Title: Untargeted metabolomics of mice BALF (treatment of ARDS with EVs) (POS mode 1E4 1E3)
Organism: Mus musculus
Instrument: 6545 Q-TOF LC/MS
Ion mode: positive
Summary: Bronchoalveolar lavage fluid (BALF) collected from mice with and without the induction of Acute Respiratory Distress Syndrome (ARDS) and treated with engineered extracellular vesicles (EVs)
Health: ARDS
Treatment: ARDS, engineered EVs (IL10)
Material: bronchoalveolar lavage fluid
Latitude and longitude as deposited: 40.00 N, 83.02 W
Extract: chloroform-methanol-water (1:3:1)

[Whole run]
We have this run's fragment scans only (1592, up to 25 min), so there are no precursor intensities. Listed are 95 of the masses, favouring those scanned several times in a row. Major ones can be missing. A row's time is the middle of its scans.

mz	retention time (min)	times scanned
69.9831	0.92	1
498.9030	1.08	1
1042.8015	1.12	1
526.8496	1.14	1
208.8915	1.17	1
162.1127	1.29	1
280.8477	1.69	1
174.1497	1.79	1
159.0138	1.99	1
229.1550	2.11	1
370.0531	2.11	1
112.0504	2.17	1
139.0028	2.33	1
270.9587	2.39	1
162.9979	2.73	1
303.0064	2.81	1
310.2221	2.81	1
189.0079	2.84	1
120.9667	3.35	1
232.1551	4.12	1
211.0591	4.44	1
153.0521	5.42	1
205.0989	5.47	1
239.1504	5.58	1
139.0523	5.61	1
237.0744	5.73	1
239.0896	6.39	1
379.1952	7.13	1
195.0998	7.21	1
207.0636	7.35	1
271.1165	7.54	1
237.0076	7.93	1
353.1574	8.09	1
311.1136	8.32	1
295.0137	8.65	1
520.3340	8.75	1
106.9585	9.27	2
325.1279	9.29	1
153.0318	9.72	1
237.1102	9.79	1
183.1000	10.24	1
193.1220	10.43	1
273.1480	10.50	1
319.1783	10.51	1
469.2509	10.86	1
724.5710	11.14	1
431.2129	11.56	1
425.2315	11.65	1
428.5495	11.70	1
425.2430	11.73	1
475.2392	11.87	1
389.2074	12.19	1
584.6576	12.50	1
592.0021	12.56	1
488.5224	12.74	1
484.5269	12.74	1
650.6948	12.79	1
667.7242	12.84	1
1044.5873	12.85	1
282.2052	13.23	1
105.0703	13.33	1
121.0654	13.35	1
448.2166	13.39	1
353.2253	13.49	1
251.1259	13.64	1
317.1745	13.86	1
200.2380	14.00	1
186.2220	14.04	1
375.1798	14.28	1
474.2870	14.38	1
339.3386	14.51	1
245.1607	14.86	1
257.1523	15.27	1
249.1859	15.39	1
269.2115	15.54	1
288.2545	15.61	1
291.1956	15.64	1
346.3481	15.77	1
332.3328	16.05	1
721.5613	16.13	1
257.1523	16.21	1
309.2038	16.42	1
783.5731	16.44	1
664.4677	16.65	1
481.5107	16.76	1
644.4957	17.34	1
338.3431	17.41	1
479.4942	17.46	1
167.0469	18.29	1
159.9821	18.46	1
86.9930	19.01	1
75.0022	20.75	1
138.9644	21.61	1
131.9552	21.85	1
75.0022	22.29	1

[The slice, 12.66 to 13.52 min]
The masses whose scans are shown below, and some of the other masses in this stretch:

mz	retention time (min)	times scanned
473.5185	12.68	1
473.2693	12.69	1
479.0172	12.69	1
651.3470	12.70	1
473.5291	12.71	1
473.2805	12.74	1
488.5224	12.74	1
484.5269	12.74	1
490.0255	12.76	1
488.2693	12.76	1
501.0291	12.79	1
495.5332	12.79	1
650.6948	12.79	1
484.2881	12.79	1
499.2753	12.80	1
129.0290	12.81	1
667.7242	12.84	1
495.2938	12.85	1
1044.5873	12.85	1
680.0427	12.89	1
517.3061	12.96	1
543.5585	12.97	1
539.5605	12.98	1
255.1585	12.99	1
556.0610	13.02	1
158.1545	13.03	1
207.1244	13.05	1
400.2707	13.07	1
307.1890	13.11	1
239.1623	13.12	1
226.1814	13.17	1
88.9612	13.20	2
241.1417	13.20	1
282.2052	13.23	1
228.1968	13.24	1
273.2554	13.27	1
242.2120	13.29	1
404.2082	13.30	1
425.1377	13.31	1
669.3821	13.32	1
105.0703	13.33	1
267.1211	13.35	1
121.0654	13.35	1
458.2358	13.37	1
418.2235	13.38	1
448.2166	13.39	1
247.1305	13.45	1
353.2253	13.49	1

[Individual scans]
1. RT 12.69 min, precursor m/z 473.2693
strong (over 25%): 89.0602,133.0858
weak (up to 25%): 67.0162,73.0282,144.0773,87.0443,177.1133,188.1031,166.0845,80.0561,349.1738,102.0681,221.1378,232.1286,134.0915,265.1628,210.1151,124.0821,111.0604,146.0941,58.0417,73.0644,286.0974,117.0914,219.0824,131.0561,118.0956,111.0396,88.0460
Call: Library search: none. No confident formula.

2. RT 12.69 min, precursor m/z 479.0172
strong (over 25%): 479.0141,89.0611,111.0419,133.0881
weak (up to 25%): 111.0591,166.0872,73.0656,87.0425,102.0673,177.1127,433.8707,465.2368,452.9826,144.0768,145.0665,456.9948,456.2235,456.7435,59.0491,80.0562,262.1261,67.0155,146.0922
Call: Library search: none. No confident formula.

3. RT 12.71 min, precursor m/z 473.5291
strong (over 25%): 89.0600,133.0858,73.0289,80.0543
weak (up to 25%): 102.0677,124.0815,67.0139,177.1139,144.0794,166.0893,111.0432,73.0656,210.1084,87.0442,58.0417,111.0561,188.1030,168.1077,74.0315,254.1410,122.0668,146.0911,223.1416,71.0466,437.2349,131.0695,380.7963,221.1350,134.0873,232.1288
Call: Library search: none. No confident formula.

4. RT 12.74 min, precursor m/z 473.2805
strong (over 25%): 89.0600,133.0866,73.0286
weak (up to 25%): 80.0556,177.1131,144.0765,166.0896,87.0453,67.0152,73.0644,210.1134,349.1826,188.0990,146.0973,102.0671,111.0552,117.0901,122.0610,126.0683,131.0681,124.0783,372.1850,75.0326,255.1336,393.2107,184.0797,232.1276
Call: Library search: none. No confident formula.

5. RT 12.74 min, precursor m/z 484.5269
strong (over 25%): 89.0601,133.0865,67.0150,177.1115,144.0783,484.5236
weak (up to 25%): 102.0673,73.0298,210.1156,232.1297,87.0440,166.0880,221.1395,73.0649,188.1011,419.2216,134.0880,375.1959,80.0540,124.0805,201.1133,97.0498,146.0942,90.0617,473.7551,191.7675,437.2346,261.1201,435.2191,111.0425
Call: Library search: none. No confident formula.

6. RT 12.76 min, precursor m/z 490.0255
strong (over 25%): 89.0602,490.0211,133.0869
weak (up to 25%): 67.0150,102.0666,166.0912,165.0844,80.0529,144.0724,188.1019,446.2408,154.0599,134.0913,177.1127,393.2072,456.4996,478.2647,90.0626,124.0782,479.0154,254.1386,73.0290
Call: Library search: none. No confident formula.

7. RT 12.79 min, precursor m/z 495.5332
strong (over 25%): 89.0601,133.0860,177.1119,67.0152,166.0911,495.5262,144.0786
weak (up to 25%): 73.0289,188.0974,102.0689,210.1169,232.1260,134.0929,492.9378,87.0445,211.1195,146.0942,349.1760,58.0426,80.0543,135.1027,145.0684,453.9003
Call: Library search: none. No confident formula.

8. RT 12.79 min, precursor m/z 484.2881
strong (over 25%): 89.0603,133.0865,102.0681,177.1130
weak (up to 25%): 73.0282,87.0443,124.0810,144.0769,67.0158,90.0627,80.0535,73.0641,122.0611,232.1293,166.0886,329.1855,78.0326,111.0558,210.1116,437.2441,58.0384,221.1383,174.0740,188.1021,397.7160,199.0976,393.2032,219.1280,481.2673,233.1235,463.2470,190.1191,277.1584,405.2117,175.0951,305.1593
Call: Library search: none. No confident formula.

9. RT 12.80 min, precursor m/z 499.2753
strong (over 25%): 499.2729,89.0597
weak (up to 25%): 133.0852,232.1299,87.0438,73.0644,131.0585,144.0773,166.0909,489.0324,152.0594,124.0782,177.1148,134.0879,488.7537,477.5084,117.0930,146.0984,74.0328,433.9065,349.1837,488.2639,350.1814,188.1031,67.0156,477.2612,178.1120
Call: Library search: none. No confident formula.

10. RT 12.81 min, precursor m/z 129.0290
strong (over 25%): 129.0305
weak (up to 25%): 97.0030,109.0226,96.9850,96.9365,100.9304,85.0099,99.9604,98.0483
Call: Likely inorganic or metal-containing ion. A better scan would help confirm this.

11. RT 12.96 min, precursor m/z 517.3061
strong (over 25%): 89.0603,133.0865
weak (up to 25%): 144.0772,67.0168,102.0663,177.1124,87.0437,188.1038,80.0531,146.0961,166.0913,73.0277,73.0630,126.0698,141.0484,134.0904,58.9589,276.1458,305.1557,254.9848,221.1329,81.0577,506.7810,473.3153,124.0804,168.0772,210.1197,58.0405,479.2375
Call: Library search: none. No confident formula.

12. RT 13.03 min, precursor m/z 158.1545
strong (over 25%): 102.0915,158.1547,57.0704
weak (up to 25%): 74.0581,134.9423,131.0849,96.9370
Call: Ion C9H20NO+, likely [M+H]+ of C9H19NO; structure open.
Assigned peaks: 158.1547 precursor; 102.0915 C5H12NO+; 57.0704 C4H9+

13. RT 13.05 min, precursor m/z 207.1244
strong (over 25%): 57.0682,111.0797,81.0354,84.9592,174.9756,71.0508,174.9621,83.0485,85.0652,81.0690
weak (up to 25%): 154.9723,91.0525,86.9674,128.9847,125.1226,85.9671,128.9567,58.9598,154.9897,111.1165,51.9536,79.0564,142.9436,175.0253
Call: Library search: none. No confident formula.

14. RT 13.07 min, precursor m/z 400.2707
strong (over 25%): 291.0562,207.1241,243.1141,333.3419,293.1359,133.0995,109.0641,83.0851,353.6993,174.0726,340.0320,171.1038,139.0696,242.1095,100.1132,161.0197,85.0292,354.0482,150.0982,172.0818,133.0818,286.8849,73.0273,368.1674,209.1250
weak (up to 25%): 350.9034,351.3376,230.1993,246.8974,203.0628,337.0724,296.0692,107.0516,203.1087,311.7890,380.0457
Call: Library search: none. No confident formula.

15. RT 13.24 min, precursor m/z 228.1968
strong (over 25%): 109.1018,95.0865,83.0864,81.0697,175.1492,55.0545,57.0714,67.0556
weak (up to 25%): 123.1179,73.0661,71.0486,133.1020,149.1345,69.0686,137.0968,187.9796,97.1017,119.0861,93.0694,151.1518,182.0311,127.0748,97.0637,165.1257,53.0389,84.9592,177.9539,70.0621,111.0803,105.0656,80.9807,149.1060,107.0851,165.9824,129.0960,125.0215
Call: The ion is C13H26NO2+. Likely class: Fatty Acyls.
Assigned peaks: 175.1492 C13H19+; 133.1020 C10H13+; 127.0748 C7H11O2+; 123.1179 C9H15+; 119.0861 C9H11+; 111.0803 C7H11O+; 109.1018 C8H13+; 107.0851 C8H11+; 97.1017 C7H13+; 95.0865 C7H11+; 93.0694 C7H9+; 83.0864 C6H11+; 81.0697 C6H9+; 71.0486 C4H7O+; 55.0545 C4H7+; 53.0389 C4H5+

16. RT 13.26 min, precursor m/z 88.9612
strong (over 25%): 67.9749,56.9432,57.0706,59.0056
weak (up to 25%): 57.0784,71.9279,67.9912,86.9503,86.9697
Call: Likely inorganic or metal-containing ion. A better scan would help confirm this.

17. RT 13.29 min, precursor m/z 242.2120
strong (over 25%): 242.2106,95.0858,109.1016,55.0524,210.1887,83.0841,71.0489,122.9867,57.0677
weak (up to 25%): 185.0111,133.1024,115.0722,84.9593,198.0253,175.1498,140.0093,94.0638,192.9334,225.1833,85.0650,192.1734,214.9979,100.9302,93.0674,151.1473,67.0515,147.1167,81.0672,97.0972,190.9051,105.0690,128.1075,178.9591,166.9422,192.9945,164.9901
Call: The ion is C14H28NO2+.

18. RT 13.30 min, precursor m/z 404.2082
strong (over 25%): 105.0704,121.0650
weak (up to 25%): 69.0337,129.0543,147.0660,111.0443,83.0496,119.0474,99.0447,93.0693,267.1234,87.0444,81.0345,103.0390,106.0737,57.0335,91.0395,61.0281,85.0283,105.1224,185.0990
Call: Ion C22H30NO6+, likely [M+NH4]+ of C22H26O6; structure open.
Assigned peaks: 147.0660 C6H11O4+; 129.0543 C6H9O3+; 121.0650 C8H9O+; 111.0443 C6H7O2+; 105.0704 C8H9+; 69.0337 C4H5O+
Ranked candidates for C22H26O6 [M+NH4]+: Cc1ccc(C2OC3COC(c4ccc(C)cc4)OC3C(C(O)CO)O2)cc1 0.31; Cc1ccc(C2OCC(C(O)C(O)C3COC(c4ccc(C)cc4)O3)O2)cc1 0.09; Cc1ccccc1C1OC2COC(c3ccccc3C)OC2C(C(O)CO)O1 0.04; Cc1ccc(C2OCC(C3OC(c4ccc(C)cc4)OC3C(O)CO)O2)cc1 0.03; something else 0.53

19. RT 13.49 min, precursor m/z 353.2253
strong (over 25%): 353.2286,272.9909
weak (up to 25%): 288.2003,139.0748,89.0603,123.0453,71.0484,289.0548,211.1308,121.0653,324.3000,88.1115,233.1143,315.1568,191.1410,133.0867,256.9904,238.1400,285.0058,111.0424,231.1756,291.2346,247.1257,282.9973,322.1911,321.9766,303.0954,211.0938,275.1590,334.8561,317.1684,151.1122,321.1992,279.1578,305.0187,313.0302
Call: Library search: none. No confident formula. Precursor loses CH4O to 321.1992.

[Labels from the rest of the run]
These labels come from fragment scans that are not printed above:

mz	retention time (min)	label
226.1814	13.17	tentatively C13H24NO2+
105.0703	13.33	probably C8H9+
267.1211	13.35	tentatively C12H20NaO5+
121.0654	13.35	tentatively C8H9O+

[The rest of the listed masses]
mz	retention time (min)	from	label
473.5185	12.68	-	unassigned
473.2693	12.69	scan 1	unassigned
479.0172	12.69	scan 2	unassigned
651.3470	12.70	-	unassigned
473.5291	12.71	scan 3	unassigned
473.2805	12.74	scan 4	unassigned
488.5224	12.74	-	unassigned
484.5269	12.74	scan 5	unassigned
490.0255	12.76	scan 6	unassigned
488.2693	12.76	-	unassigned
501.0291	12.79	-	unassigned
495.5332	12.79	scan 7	unassigned
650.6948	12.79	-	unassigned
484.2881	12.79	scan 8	unassigned
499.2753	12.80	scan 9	unassigned
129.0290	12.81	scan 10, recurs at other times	probably an inorganic or metal-containing ion (perhaps background, or a peak's tail)
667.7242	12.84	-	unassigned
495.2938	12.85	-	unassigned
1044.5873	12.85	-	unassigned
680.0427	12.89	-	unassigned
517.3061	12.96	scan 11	unassigned
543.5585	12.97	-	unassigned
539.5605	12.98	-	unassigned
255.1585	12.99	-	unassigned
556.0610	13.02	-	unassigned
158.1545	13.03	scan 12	probably C9H19NO [M+H]+
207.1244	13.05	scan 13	unassigned
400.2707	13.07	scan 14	unassigned
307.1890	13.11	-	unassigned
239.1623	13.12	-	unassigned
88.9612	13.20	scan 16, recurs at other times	probably an inorganic or metal-containing ion (perhaps background, or a peak's tail)
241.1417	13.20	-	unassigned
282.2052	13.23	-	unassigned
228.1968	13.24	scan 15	C13H26NO2+
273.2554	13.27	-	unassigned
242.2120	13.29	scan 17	probably C14H28NO2+
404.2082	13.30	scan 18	probably C22H26O6 [M+NH4]+
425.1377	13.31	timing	probably [M+K]+ of the molecule that gives 404.2082 (C22H26O6)
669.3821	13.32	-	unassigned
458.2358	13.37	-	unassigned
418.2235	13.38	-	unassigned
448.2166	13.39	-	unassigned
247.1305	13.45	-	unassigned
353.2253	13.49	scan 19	unassigned

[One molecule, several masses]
- At 13.30 min, 2 masses probably come from one molecule, C22H26O6: 404.2082 [M+NH4]+ and 425.1377 [M+K]+.